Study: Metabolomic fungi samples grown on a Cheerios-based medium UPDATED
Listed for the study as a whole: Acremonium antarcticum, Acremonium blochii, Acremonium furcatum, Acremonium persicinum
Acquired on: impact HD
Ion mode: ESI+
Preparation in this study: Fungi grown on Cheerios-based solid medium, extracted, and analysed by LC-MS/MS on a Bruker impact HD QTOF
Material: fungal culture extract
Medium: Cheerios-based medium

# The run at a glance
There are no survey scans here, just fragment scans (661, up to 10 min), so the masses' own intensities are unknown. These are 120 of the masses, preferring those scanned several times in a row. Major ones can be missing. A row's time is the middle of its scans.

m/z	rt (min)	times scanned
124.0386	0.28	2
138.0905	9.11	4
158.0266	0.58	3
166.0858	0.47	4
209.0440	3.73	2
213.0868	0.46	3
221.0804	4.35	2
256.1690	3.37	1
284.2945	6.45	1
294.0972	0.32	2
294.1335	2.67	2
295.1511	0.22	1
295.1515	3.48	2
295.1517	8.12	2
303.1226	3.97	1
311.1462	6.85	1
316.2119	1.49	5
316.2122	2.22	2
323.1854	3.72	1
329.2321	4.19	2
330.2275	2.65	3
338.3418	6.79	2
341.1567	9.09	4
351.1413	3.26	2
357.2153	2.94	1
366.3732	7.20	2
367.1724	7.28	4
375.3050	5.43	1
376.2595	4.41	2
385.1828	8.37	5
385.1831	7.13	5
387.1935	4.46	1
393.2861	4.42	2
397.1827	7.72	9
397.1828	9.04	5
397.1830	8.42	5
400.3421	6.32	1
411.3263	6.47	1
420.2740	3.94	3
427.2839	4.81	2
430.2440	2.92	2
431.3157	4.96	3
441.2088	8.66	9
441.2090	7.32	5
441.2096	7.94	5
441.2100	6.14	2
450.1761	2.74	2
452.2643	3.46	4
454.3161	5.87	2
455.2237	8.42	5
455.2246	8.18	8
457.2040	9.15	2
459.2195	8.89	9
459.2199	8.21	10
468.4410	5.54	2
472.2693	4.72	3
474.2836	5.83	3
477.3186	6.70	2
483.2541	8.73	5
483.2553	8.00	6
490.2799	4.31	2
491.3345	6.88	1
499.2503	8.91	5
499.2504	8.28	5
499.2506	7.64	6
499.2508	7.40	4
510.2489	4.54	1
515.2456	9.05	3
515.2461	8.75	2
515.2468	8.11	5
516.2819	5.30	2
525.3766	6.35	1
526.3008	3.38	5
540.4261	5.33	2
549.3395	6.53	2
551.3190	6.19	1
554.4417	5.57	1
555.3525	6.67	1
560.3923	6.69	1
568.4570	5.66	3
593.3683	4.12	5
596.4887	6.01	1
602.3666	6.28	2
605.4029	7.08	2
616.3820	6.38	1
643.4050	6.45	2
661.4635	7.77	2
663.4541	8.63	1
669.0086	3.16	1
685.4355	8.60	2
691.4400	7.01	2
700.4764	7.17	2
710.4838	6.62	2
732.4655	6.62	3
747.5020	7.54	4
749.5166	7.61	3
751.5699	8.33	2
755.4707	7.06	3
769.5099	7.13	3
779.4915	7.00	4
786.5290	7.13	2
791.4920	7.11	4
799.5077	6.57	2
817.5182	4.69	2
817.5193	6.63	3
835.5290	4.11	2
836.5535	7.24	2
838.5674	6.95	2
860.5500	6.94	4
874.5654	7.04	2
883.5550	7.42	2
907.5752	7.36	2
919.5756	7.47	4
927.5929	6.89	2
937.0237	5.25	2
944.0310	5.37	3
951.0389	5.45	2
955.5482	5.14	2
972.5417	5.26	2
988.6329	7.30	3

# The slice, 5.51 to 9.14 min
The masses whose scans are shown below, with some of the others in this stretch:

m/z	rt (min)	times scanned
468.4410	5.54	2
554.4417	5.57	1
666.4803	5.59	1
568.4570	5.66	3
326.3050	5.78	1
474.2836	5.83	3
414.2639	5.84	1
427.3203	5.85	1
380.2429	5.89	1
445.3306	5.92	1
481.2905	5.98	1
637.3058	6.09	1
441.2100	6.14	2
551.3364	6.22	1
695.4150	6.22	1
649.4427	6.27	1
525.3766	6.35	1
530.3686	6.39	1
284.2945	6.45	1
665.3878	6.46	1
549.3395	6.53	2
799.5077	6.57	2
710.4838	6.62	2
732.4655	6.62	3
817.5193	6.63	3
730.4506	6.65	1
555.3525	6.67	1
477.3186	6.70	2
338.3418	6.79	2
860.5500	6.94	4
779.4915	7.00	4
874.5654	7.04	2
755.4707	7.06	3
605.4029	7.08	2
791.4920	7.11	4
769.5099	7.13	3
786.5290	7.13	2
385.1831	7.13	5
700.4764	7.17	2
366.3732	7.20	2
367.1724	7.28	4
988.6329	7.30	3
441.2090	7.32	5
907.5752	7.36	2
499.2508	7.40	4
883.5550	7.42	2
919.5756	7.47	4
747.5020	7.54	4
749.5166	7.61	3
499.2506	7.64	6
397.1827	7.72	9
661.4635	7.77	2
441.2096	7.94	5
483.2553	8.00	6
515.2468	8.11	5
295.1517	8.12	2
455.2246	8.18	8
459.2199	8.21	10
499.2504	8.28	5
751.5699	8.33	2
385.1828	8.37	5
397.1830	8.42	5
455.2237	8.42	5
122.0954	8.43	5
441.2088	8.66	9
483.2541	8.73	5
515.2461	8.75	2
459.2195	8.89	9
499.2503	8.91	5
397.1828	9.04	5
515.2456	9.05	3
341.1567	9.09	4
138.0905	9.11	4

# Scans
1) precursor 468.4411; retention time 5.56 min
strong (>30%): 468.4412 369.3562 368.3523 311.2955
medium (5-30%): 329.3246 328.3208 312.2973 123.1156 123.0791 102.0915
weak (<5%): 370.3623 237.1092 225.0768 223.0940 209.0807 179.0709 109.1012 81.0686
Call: The ion is C29H58NO3+. A better scan would help confirm this.
Assigned peaks:
- 102.0915: C5H12NO+
- 123.1156: C9H15+
- 328.3208: C20H42NO2+
- 368.3523: C23H46NO2+
- 468.4412: precursor

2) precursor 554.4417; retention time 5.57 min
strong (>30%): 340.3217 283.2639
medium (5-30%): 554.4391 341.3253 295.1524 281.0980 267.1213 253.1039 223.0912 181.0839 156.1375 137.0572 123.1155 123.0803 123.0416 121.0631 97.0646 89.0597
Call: Small ions: 156.1375 C9H18NO+, 123.1155 C9H15+, 97.0646 C6H9O+, 89.0597 C4H9O2+.

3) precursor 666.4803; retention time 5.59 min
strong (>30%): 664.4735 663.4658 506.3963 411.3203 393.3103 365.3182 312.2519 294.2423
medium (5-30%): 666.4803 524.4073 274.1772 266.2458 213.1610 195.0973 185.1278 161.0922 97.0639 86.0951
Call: Ion formula probably C35H64N5O7+.
Assigned peaks:
- 86.0951: C5H12N+
- 97.0639: C6H9O+
- 161.0922: C6H13N2O3+
- 185.1278: C9H17N2O2+
- 195.0973: C6H15N2O5+
- 266.2458: C17H32NO+
- 294.2423: C18H32NO2+
- 312.2519: C18H34NO3+
- 365.3182: C27H41+
- 393.3103: C23H41N2O3+
- 411.3203: C23H43N2O4+
Chance of each structure for C35H63N5O7 [M+H]+:
- CC(C)CCCCC(C)(C)CCCC1CC(=O)NCC(=O)NC(C(C)C)C(=O)NC(CC(C)C)C(=O)NC(C)C(=O)NC(C)C(=O)O1 0.14
- other 0.86

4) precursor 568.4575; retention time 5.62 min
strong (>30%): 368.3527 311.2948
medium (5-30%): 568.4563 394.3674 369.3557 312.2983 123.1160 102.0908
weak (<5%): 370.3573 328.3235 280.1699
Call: Ion formula probably C33H62NO6+. A better scan would help confirm this.

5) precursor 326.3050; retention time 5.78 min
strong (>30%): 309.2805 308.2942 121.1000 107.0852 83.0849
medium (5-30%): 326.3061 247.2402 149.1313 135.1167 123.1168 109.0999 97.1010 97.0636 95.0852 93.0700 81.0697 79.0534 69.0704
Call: Tentatively the lipid NAE 18:1 (C20H39NO2, [M+H]+).
Assigned peaks:
- 69.0704: C5H9+
- 79.0534: C6H7+
- 81.0697: C6H9+
- 83.0849: C6H11+
- 93.0700: C7H9+
- 95.0852: C7H11+
- 97.0636: C6H9O+
- 97.1010: C7H13+
- 107.0852: C8H11+
- 109.0999: C8H13+
- 121.1000: C9H13+
- 123.1168: C9H15+
- 135.1167: C10H15+
- 149.1313: C11H17+
- 247.2402: C18H31+
- 308.2942: C20H38NO+ (H2O lost)
- 326.3061: precursor

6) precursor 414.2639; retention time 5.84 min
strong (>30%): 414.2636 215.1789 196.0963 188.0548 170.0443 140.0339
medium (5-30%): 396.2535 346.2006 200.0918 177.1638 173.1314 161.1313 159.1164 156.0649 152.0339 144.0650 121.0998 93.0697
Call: Likely formula C25H35NO4 ([M+H]+, ion C25H36NO4+).
Assigned peaks:
- 93.0697: C7H9+
- 121.0998: C9H13+
- 140.0339: C6H6NO3+
- 144.0650: C6H10NO3+
- 152.0339: C7H6NO3+
- 156.0649: C7H10NO3+
- 159.1164: C12H15+
- 161.1313: C12H17+
- 170.0443: C7H8NO4+
- 173.1314: C13H17+
- 177.1638: C13H21+
- 196.0963: C10H14NO3+
- 200.0918: C9H14NO4+
- 215.1789: C16H23+
- 346.2006: C20H28NO4+ (C5H8 lost)
- 396.2535: C25H34NO3+ (H2O lost)
- 414.2636: precursor
Chance of each structure for C25H35NO4 [M+H]+:
- Phomasetin, CC=CC=CC1C(C)=CC2CC(C)CCC2C1(C)C(O)=C1C(=O)C(CO)N(C)C1=O 0.48
- Coniosetin, CC=CC=CC1C(C)=CC2CC(C)CCC2C1(C)C(O)=C1C(=O)C(C(C)O)N=C1O 0.16
- other 0.36

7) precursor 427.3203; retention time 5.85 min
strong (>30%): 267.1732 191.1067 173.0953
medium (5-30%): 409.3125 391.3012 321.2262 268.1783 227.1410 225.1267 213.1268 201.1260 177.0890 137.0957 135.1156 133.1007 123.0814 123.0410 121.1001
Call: The ion is C28H43O3+. A better scan would help confirm this.
Assigned peaks:
- 121.1001: C9H13+
- 133.1007: C10H13+
- 135.1156: C10H15+
- 137.0957: C9H13O+
- 173.0953: C12H13O+
- 191.1067: C12H15O2+
- 201.1260: C14H17O+
- 213.1268: C15H17O+
- 225.1267: C16H17O+
- 227.1410: C16H19O+
- 267.1732: C19H23O+

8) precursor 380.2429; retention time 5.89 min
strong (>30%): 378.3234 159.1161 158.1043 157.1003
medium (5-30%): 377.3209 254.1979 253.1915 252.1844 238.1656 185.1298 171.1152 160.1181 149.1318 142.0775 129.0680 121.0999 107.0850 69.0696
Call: Ion formula probably C21H34NO5+.
Assigned peaks:
- 69.0696: C5H9+
- 107.0850: C8H11+
- 121.0999: C9H13+
- 142.0775: C11H10+•
- 149.1318: C11H17+
- 157.1003: C12H13+
- 159.1161: C12H15+
- 171.1152: C13H15+

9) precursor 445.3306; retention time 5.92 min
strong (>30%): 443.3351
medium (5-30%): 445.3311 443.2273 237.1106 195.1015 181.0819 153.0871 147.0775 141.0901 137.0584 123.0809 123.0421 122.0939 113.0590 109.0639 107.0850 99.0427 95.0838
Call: Ion formula probably C28H45O4+. A better scan would help confirm this.

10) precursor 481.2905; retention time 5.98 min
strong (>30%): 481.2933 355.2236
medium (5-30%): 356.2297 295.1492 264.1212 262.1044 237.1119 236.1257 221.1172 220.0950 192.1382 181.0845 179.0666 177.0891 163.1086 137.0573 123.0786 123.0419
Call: No confident match or formula.

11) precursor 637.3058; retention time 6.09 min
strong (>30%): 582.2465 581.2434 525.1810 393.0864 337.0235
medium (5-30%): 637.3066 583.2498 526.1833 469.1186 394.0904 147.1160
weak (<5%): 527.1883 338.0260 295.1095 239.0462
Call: Ion formula probably C33H51O8P2+.

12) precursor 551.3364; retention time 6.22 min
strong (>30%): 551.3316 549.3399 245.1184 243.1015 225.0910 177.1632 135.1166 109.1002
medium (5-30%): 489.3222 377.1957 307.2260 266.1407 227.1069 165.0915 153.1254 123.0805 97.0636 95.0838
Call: Likely formula C34H46O6 ([M+H]+, ion C34H47O6+).
Assigned peaks:
- 97.0636: C6H9O+
- 109.1002: C8H13+
- 135.1166: C10H15+
- 177.1632: C13H21+
- 225.0910: C15H13O2+
- 243.1015: C15H15O3+
- 307.2260: C19H31O3+
- 377.1957: C21H29O6+
- 551.3316: precursor

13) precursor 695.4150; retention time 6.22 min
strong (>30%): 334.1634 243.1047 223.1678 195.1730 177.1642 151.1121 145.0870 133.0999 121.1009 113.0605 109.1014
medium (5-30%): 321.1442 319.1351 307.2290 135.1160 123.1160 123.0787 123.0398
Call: Small ions: 135.1160 C10H15+, 133.0999 C10H13+, 123.1160 C9H15+, 121.1009 C9H13+, 109.1014 C8H13+.

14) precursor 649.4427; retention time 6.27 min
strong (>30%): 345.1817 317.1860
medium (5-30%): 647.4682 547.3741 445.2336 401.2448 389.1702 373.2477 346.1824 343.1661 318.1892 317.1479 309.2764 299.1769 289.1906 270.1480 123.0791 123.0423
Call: Unassigned.

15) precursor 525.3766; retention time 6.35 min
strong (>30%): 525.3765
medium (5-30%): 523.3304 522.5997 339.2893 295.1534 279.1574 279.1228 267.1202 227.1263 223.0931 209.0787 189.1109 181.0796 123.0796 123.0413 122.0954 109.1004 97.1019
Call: Small ions: 122.0954 C8H12N+, 109.1004 C8H13+.

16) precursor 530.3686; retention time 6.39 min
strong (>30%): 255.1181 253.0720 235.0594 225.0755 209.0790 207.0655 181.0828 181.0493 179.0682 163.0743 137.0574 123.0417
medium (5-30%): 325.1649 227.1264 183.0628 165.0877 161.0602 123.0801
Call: Ion formula probably C28H52NO8+. Another ion of the same compound would help confirm this.

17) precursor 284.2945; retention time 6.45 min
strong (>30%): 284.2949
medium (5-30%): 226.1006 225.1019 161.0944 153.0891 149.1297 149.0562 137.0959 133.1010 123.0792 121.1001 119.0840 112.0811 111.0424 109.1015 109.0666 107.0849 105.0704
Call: Ion formula probably C18H38NO+.

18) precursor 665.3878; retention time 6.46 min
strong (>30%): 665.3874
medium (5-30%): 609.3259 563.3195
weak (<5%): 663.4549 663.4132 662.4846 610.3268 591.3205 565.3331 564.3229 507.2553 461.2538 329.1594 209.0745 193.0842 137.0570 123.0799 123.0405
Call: Not annotated.

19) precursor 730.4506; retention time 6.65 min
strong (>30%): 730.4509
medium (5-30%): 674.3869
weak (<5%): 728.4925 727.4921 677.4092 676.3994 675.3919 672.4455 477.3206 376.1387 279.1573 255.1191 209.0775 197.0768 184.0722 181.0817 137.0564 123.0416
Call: Mass differences fit C4H8 to 674.3869. Formula candidates: C39H65NNaO10+, score 0.18.

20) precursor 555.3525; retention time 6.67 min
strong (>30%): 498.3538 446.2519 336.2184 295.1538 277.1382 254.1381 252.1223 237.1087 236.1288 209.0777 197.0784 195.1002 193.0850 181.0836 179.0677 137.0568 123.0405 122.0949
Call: Not annotated.

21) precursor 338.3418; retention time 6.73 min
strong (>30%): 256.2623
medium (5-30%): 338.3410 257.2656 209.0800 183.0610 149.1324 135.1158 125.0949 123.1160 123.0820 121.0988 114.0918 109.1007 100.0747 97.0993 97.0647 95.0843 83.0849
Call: The ion is C22H44NO+.
Assigned peaks:
- 83.0849: C6H11+
- 95.0843: C7H11+
- 97.0647: C6H9O+
- 100.0747: C5H10NO+
- 109.1007: C8H13+
- 114.0918: C6H12NO+
- 123.1160: C9H15+
- 125.0949: C8H13O+
- 135.1158: C10H15+
- 149.1324: C11H17+
- 256.2623: C16H34NO+ (C6H10 lost)
- 338.3410: precursor

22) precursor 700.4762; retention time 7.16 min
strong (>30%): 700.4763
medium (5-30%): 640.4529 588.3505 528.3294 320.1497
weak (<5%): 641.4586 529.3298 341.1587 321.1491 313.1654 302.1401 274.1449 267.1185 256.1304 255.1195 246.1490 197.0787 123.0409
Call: Mass differences fit C2H4O2 to 640.4529.

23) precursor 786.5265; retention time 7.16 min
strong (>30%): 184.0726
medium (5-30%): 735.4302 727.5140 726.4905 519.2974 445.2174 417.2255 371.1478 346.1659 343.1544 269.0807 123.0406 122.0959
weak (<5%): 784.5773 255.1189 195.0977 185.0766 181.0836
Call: Ion formula probably C42H77NO10P+.
Assigned peaks:
- 122.0959: C8H12N+
- 184.0726: C5H15NO4P+
- 269.0807: C16H13O4+
- 371.1478: C21H23O6+
- 417.2255: C24H33O6+
- 445.2174: C18H38O10P+

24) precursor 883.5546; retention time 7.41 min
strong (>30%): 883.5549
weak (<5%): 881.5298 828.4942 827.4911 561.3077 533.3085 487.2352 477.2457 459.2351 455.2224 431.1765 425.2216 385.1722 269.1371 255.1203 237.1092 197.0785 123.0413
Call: Mass differences fit C4H8 to 827.4911.

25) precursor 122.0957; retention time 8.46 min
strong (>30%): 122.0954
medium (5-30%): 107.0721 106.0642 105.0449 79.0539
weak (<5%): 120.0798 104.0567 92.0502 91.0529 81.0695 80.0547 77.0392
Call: The ion is C8H12N+.
Assigned peaks:
- 77.0392: C6H5+ (C2H7N lost)
- 79.0539: C6H7+ (C2H5N lost)
- 81.0695: C6H9+ (C2H3N lost)
- 91.0529: C7H7+ (CH5N lost)
- 106.0642: C7H8N+ (CH4 lost)
- 107.0721: C7H9N+•
- 122.0954: precursor

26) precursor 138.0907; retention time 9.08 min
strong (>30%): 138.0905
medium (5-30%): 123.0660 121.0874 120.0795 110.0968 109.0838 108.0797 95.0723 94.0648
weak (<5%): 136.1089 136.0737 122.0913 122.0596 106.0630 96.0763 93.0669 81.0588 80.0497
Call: Likely formula C8H11NO ([M+H]+, ion C8H12NO+).
Assigned peaks:
- 80.0497: C5H6N+ (C3H6O lost)
- 94.0648: C6H8N+ (C2H4O lost)
- 108.0797: C7H10N+ (CH2O lost)
- 110.0968: C7H12N+ (CO lost)
- 120.0795: C8H10N+ (H2O lost)
- 121.0874: C8H11N+•
- 122.0596: C7H8NO+ (CH4 lost)
- 138.0905: precursor

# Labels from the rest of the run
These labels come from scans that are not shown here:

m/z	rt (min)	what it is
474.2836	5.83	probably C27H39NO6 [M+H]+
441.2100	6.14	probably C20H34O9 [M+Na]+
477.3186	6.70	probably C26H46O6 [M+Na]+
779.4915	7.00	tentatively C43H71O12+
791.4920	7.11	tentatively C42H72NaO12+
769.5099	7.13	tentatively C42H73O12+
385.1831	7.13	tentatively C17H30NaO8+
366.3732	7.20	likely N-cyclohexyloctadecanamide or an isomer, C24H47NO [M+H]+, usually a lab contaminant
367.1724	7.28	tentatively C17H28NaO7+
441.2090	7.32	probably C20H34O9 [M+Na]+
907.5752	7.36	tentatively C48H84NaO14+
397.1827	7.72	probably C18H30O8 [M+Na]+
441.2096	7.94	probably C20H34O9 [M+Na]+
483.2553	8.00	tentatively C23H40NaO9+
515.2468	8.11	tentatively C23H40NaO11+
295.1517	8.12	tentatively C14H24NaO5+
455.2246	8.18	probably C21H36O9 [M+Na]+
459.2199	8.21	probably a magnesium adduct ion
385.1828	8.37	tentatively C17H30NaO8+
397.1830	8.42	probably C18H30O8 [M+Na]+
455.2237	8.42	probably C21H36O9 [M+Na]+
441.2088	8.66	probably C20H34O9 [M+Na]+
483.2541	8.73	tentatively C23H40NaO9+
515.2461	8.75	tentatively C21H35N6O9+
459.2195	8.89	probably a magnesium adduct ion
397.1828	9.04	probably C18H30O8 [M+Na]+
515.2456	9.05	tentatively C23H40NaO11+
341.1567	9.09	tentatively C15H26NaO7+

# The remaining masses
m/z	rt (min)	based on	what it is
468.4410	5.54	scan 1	probably C29H58NO3+
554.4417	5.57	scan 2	unassigned
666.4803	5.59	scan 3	tentatively C35H64N5O7+
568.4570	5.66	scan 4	tentatively C33H62NO6+
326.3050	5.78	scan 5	tentatively NAE 18:1, C20H39NO2 [M+H]+
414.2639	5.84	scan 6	probably C25H35NO4 [M+H]+
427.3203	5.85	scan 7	probably C28H43O3+
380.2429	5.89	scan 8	tentatively C21H34NO5+
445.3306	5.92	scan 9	tentatively C28H45O4+
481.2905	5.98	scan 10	unassigned
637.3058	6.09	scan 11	tentatively C33H51O8P2+
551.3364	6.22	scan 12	probably C34H46O6 [M+H]+
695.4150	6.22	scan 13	unassigned
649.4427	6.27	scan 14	unassigned
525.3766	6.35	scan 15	unassigned
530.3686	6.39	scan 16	tentatively C28H52NO8+
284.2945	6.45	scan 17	tentatively C18H38NO+
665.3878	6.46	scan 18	unassigned
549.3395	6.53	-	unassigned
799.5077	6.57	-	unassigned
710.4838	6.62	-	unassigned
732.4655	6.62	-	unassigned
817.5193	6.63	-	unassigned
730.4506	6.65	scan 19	unassigned
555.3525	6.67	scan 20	unassigned
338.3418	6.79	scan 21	C22H44NO+
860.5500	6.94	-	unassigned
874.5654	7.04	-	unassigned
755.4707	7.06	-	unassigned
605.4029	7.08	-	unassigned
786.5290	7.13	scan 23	tentatively C42H77NO10P+
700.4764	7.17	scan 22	unassigned
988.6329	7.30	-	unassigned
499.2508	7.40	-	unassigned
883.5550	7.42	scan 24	unassigned
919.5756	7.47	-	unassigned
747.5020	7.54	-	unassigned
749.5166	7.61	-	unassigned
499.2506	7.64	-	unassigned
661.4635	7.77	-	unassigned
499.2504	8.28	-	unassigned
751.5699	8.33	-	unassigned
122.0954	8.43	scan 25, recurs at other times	C8H12N+ (perhaps background, or a peak's tail)
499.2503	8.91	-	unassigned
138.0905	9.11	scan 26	probably C8H11NO [M+H]+